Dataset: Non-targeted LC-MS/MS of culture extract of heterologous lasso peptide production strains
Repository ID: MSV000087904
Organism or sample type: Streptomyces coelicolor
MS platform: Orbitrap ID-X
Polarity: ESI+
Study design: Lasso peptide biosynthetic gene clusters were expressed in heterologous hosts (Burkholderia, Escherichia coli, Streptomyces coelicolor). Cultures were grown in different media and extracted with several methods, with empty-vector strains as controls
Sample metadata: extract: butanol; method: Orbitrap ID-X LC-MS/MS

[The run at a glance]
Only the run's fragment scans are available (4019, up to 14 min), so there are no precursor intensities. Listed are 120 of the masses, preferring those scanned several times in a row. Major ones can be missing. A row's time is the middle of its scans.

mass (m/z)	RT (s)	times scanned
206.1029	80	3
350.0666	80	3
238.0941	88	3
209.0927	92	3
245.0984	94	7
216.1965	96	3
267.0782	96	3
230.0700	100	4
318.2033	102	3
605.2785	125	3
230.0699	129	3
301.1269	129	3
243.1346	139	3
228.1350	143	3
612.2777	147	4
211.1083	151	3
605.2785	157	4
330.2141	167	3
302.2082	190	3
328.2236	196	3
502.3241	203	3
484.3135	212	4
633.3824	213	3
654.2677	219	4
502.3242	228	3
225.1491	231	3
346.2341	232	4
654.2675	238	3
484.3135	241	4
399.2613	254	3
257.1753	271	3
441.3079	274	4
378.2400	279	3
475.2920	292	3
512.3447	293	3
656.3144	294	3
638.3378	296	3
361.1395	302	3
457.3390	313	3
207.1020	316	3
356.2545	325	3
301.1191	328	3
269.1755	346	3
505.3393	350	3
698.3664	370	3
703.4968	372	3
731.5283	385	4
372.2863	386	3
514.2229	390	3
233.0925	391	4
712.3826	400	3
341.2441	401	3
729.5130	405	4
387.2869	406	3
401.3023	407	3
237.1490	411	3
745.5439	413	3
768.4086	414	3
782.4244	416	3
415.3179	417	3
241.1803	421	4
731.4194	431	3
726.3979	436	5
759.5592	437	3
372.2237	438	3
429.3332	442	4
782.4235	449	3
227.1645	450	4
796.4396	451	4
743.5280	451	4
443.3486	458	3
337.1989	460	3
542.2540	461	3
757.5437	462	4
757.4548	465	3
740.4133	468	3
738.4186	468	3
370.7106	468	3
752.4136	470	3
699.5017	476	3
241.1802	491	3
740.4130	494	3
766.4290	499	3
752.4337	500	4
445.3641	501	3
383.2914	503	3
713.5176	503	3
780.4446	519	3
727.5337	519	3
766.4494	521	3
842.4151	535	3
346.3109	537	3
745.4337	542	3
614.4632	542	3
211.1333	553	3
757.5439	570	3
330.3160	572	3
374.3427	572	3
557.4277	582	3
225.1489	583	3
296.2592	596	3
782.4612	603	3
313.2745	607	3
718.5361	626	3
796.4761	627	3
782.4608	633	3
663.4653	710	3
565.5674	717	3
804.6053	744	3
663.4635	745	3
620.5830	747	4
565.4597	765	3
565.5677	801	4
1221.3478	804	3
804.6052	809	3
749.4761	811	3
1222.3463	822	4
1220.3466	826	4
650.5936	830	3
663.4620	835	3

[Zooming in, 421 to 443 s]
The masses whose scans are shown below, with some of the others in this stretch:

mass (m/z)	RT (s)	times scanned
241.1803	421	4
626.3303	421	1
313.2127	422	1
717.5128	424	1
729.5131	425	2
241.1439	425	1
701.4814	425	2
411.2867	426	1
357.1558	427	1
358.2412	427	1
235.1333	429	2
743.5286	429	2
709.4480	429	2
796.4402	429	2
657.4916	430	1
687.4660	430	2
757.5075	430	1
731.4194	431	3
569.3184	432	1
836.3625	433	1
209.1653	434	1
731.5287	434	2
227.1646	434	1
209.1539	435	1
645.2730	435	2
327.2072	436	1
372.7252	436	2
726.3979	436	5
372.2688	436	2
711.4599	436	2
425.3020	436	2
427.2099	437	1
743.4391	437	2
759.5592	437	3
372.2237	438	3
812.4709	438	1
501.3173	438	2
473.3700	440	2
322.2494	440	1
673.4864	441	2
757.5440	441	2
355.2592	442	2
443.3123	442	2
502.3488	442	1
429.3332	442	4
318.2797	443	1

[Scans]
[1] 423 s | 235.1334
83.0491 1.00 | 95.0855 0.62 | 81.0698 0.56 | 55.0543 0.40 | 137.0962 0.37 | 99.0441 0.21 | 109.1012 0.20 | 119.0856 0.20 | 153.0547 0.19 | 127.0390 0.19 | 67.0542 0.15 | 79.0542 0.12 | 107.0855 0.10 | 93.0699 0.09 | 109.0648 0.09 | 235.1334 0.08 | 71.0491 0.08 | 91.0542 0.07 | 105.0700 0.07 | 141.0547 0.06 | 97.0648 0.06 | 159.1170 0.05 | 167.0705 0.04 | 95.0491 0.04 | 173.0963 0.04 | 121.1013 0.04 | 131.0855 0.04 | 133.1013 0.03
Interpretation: Ion formula C14H19O3+; adduct and structure open. Confidence 1.00.
Assigned peaks: 235.1334 = C14H19O3+ precursor; 167.0705 = C9H11O3+; 159.1170 = C12H15+; 153.0547 = C8H9O3+; 141.0547 = C7H9O3+; 137.0962 = C9H13O+; 127.0390 = C6H7O3+; 119.0856 = C9H11+; 109.1012 = C8H13+; 109.0648 = C7H9O+; 107.0855 = C8H11+; 105.0700 = C8H9+; 99.0441 = C5H7O2+; 97.0648 = C6H9O+; 95.0855 = C7H11+; 95.0491 = C6H7O+; 93.0699 = C7H9+; 91.0542 = C7H7+; 83.0491 = C5H7O+; 81.0698 = C6H9+; 79.0542 = C6H7+; 71.0491 = C4H7O+; 67.0542 = C5H7+; 55.0543 = C4H7+

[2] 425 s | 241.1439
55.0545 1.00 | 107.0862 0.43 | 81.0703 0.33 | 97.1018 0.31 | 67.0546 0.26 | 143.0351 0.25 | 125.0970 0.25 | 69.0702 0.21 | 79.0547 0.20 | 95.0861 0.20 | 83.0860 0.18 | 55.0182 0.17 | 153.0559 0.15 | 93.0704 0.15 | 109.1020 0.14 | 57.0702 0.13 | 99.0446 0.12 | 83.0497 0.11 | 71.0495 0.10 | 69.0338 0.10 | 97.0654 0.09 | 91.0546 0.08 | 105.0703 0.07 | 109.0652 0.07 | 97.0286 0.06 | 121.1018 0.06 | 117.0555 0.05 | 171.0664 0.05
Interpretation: Ion C13H21O4+, likely [M+H]+ of C13H20O4; structure open. Confidence 0.87.
Assigned peaks: 125.0970 = C8H13O+; 121.1018 = C9H13+; 117.0555 = C5H9O3+; 109.1020 = C8H13+; 109.0652 = C7H9O+; 107.0862 = C8H11+; 105.0703 = C8H9+; 99.0446 = C5H7O2+; 97.1018 = C7H13+; 97.0654 = C6H9O+; 97.0286 = C5H5O2+; 95.0861 = C7H11+; 93.0704 = C7H9+; 91.0546 = C7H7+; 83.0860 = C6H11+; 83.0497 = C5H7O+; 81.0703 = C6H9+; 79.0547 = C6H7+; 71.0495 = C4H7O+; 69.0702 = C5H9+; 69.0338 = C4H5O+; 67.0546 = C5H7+; 57.0702 = C4H9+; 55.0545 = C4H7+; 55.0182 = C3H3O+

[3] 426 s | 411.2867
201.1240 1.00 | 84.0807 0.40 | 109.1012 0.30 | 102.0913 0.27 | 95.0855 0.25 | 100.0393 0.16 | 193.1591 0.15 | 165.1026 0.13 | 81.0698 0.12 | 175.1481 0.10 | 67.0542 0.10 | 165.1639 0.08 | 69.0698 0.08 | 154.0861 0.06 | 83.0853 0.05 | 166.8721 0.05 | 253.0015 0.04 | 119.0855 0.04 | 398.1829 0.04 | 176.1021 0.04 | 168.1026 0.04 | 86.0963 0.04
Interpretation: Tentative formulas, best first: C22H39N2O5+ 0.50. Small ions: 165.1639 C12H21+, 165.1026 C9H13N2O+, 154.0861 C8H12NO2+, 109.1012 C8H13+, 102.0913 C5H12NO+, 100.0393 C4H6NO2+, 95.0855 C7H11+, 84.0807 C5H10N+, 81.0698 C6H9+, 69.0698 C5H9+, 67.0542 C5H7+. Possible markers: 84.0807 (lysine or pipecolate immonium).

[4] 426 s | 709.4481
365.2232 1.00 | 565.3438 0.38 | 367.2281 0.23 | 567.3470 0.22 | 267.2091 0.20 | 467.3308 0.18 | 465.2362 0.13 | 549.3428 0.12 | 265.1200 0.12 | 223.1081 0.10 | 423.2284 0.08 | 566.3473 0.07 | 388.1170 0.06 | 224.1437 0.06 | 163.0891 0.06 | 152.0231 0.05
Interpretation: Ion C33H62N6NaO9+, likely [M+Na]+ of C33H62N6O9; structure open. Confidence 0.93. Class: Fatty Acyls. Another ion of the same compound would help confirm this.
Assigned peaks: 567.3470 = C25H48N6NaO7+; 565.3438 = C26H48N5NaO7+•; 467.3308 = C21H44N6NaO4+; 224.1437 = C16H18N+; 223.1081 = C11H15N2O3+

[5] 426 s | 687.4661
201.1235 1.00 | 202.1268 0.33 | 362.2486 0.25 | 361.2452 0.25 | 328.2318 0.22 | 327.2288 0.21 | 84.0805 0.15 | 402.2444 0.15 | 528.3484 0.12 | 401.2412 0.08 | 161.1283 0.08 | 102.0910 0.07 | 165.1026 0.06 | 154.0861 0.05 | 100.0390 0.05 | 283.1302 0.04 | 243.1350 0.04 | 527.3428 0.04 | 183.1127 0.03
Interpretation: Comes out with scan 4, and the two masses fit one molecule, C33H62N6O9, as [M+Na]+ there and [M+H]+ here. So this ion is probably C33H63N6O9+.
Assigned peaks: 402.2444 = C15H36N3O9+; 362.2486 = C25H32NO+; 361.2452 = C16H33N4O5+; 283.1302 = C14H15N6O+; 201.1235 = C9H17N2O3+; 165.1026 = C9H13N2O+; 161.1283 = C7H17N2O2+; 154.0861 = C8H12NO2+; 102.0910 = C5H12NO+; 100.0390 = C4H6NO2+; 84.0805 = C5H10N+

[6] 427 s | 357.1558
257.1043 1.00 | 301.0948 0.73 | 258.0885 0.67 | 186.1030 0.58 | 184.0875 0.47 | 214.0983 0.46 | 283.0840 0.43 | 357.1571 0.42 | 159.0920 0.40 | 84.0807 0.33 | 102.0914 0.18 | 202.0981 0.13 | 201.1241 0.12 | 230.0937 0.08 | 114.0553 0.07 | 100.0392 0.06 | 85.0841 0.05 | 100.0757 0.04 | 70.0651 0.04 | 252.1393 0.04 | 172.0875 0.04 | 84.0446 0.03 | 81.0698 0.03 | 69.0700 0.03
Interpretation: Best ion formula, uncertain: C18H21N4O4+. Confidence 0.70.
Assigned peaks: 357.1571 = C18H21N4O4+ precursor; 283.0840 = C16H13NO4+•; 257.1043 = C13H13N4O2+; 214.0983 = C12H12N3O+; 202.0981 = C11H12N3O+; 186.1030 = C11H12N3+; 184.0875 = C11H10N3+; 159.0920 = C10H11N2+; 114.0553 = C5H8NO2+; 102.0914 = C5H12NO+; 100.0392 = C4H6NO2+; 84.0807 = C5H10N+
Candidates for C18H20N4O4 [M+H]+, with the chance of each: CCCCOC(=O)Cn1c2nc(=O)[nH]c(=O)c-2nc2cc(C)c(C)cc21 (in silico) (0.14); other (0.86)

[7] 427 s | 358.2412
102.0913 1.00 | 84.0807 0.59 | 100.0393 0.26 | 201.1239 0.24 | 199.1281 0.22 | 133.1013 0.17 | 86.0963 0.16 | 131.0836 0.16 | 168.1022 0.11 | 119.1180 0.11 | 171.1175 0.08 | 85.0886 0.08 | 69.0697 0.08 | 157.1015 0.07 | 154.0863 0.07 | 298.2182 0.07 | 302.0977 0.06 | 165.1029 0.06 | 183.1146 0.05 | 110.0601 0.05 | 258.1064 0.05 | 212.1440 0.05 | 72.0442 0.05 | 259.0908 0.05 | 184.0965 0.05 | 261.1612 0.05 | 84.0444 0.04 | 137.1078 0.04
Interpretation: Tentative formulas, best first: C19H36NO3S+ 0.22. Small ions: 157.1015 C12H13+, 154.0863 C8H12NO2+, 133.1013 C10H13+, 119.1180 C5H15N2O+, 110.0601 C6H8NO+, 102.0913 C5H12NO+, 100.0393 C4H6NO2+, 86.0963 C5H12N+, 84.0807 C5H10N+, 69.0697 C5H9+. Possible markers: 86.0963 (leucine or isoleucine immonium), 84.0807 (lysine or pipecolate immonium).

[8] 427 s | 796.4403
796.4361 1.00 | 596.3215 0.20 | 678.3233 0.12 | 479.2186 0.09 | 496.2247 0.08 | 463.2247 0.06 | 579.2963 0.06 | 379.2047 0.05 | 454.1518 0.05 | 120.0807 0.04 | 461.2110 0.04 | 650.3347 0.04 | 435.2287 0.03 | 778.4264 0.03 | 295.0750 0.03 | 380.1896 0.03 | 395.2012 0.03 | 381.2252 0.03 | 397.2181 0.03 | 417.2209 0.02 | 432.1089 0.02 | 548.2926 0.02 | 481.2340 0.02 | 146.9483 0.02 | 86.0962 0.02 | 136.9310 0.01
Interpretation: Neutral losses: H2O to 778.4264. Small ions: 120.0807 C8H10N+, 86.0962 C5H12N+. Possible markers: 120.0807 (phenylalanine immonium).

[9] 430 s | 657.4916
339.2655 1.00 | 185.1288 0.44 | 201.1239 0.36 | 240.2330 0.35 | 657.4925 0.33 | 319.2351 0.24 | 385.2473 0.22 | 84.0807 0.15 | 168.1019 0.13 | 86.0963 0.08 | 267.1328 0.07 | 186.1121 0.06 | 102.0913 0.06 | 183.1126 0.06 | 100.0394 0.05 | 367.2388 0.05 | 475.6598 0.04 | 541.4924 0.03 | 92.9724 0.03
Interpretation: Small ions: 102.0913 C5H12NO+, 86.0963 C5H12N+, 84.0807 C5H10N+.

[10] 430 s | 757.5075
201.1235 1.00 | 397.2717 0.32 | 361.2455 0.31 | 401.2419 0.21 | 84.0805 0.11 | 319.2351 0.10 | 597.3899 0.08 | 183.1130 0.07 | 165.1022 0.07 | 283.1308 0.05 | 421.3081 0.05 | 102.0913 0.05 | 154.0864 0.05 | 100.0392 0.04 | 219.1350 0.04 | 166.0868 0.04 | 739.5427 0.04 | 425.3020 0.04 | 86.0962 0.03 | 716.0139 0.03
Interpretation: Small ions: 165.1022 C9H13N2O+, 84.0805 C5H10N+.

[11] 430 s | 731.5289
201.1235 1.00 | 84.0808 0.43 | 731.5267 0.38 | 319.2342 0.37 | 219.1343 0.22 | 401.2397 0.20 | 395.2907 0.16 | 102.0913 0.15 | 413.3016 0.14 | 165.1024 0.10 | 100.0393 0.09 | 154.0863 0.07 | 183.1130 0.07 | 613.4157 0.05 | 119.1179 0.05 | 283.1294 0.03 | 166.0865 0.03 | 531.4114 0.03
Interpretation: Best ion formula, uncertain: C36H71N6O9+. Confidence 0.52.
Assigned peaks: 731.5267 = C36H71N6O9+ precursor; 613.4157 = C31H57N4O8+; 413.3016 = C22H41N2O5+; 401.2397 = C18H33N4O6+; 319.2342 = C14H31N4O4+; 219.1343 = C9H19N2O4+; 201.1235 = C9H17N2O3+; 183.1130 = C9H15N2O2+; 165.1024 = C9H13N2O+; 154.0863 = C8H12NO2+; 119.1179 = C5H15N2O+; 102.0913 = C5H12NO+; 100.0393 = C4H6NO2+; 84.0808 = C5H10N+

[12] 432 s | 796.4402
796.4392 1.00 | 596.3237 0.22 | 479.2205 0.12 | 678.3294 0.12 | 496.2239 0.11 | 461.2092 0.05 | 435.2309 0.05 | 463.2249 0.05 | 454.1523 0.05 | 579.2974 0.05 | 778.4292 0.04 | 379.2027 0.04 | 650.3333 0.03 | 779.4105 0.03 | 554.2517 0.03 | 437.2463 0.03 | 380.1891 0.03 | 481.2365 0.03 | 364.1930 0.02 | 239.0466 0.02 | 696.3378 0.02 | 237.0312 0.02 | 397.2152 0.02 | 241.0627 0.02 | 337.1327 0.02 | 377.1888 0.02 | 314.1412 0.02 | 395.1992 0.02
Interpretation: Neutral losses: NH3 to 779.4105, H2O to 778.4292.

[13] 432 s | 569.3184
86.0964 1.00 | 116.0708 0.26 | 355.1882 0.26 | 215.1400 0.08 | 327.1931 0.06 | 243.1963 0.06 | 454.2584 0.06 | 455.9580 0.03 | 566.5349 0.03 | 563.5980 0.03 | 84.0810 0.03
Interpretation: Small ions: 116.0708 C5H10NO2+, 86.0964 C5H12N+. Possible markers: 86.0964 (leucine or isoleucine immonium).

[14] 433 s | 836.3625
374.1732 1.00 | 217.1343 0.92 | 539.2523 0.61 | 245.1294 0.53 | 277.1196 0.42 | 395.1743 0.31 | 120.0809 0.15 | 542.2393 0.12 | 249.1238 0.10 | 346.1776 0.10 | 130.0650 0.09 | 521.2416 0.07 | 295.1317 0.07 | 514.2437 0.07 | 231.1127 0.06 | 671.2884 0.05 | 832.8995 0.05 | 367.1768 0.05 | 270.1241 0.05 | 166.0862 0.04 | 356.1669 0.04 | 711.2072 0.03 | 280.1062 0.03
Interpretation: Best ion formula, uncertain: C44H50N7O10+. Confidence 0.81.
Assigned peaks: 671.2884 = C40H39N4O6+; 374.1732 = C20H20N7O+; 270.1241 = C15H16N3O2+; 249.1238 = C13H17N2O3+; 245.1294 = C14H17N2O2+; 231.1127 = C13H15N2O2+; 217.1343 = C13H17N2O+; 166.0862 = C9H12NO2+; 130.0650 = C9H8N+; 120.0809 = C8H10N+

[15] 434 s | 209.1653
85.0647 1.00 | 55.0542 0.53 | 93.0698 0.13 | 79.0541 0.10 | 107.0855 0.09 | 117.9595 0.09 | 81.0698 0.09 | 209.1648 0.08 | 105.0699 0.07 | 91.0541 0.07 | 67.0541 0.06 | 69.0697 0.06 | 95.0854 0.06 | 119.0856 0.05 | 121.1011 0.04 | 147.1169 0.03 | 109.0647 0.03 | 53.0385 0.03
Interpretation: Ion C12H21N2O+, likely [M+H]+ of C12H20N2O; structure open. Confidence 0.77.
Assigned peaks: 209.1648 = C12H21N2O+ precursor; 119.0856 = C9H11+; 107.0855 = C8H11+; 105.0699 = C8H9+; 95.0854 = C7H11+; 93.0698 = C7H9+; 91.0541 = C7H7+; 85.0647 = C5H9O+; 81.0698 = C6H9+; 79.0541 = C6H7+; 69.0697 = C5H9+; 67.0541 = C5H7+; 55.0542 = C4H7+

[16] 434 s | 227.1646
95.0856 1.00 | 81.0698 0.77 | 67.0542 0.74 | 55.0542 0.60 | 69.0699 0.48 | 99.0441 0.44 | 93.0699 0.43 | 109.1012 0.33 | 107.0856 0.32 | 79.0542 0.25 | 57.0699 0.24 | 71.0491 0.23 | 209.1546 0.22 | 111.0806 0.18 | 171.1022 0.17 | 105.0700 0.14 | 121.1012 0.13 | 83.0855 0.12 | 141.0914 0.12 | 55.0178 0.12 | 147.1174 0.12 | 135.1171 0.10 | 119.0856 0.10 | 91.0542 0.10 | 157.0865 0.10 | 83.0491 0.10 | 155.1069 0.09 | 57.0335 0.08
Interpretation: Level 3: related to the [M+H]+ ion of Jasmonic acid, CCC=CCC1C(=O)CCC1CC(=O)O, with +CH4 (+16.0313 Da). (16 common, 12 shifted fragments) Ion C13H23O3+, neutral C13H22O3. The link is tentative.
Assigned peaks: 147.1174 = C11H15+; 135.1171 = C10H15+; 121.1012 = C9H13+; 119.0856 = C9H11+; 111.0806 = C7H11O+; 109.1012 = C8H13+; 107.0856 = C8H11+; 105.0700 = C8H9+; 99.0441 = C5H7O2+; 95.0856 = C7H11+; 93.0699 = C7H9+; 91.0542 = C7H7+; 83.0855 = C6H11+; 83.0491 = C5H7O+; 81.0698 = C6H9+; 79.0542 = C6H7+; 71.0491 = C4H7O+; 69.0699 = C5H9+; 67.0542 = C5H7+; 57.0699 = C4H9+; 57.0335 = C3H5O+; 55.0542 = C4H7+; 55.0178 = C3H3O+

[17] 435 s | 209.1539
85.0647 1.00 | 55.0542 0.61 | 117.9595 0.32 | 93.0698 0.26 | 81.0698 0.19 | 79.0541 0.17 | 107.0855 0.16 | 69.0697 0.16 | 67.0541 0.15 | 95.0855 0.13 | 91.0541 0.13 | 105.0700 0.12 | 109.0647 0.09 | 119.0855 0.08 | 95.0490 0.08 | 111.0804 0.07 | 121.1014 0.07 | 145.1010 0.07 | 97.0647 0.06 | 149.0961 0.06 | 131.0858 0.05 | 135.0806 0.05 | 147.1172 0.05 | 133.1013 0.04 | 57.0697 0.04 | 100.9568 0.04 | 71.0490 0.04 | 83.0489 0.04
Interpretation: Ion C13H21O2+, likely [M+H]+ of C13H20O2; structure open. Confidence 0.72.
Assigned peaks: 149.0961 = C10H13O+; 147.1172 = C11H15+; 145.1010 = C11H13+; 135.0806 = C9H11O+; 133.1013 = C10H13+; 131.0858 = C10H11+; 121.1014 = C9H13+; 119.0855 = C9H11+; 111.0804 = C7H11O+; 109.0647 = C7H9O+; 107.0855 = C8H11+; 105.0700 = C8H9+; 97.0647 = C6H9O+; 95.0855 = C7H11+; 95.0490 = C6H7O+; 93.0698 = C7H9+; 91.0541 = C7H7+; 85.0647 = C5H9O+; 81.0698 = C6H9+; 79.0541 = C6H7+; 69.0697 = C5H9+; 67.0541 = C5H7+; 57.0697 = C4H9+; 55.0542 = C4H7+

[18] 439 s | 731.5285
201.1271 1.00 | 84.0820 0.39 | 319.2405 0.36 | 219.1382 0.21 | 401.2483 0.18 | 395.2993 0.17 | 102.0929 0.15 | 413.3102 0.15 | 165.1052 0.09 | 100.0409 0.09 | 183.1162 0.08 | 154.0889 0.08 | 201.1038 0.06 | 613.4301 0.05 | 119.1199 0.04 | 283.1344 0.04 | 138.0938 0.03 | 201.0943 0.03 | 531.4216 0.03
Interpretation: Best ion formula, uncertain: C36H71N6O9+. Confidence 0.61.
Assigned peaks: 413.3102 = C16H41N6O6+; 219.1382 = C14H19O2+; 201.1271 = C14H17O+; 183.1162 = C14H15+

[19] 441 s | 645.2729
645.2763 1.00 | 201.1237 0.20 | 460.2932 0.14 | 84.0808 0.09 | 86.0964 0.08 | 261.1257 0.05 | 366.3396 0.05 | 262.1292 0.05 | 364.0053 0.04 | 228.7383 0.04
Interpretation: Small ions: 86.0964 C5H12N+, 84.0808 C5H10N+. Possible markers: 86.0964 (leucine or isoleucine immonium), 84.0808 (lysine or pipecolate immonium).

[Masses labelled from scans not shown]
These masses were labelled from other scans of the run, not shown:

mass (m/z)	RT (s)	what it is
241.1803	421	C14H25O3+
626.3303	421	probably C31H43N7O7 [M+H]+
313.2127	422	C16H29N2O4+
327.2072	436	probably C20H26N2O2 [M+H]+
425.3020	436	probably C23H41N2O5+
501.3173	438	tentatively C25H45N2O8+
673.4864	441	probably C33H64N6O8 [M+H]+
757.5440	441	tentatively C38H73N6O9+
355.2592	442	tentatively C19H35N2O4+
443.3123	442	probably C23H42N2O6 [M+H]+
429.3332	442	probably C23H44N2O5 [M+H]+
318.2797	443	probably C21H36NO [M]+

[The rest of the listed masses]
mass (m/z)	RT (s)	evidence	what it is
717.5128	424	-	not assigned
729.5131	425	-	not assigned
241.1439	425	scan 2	probably C13H20O4 [M+H]+
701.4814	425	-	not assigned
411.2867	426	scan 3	not assigned
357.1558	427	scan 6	tentatively C18H21N4O4+
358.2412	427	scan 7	not assigned
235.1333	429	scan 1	C14H19O3+
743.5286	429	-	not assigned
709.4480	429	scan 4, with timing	probably [M+Na]+ of the molecule that gives 687.4660 (C33H62N6O9)
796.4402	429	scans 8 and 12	not assigned
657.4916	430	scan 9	not assigned
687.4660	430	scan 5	probably C33H62N6O9 [M+H]+
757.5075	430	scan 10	not assigned
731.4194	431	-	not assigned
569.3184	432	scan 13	not assigned
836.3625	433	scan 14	tentatively C44H50N7O10+
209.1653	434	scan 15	probably C12H20N2O [M+H]+
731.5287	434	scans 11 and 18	tentatively C36H71N6O9+
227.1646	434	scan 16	probably C13H22O3 [M+H]+
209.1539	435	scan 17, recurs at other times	probably C13H20O2 [M+H]+ (perhaps background, or a peak's tail)
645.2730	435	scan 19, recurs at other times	not assigned (perhaps background, or a peak's tail)
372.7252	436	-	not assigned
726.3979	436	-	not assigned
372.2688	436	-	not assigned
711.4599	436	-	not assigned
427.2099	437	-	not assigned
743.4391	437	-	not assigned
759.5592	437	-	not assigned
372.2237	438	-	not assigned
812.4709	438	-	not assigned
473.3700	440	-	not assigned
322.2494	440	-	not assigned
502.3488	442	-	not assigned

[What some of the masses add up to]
- At 430 s, 2 masses probably come from one molecule, C33H62N6O9: 687.4660 [M+H]+ and 709.4480 [M+Na]+.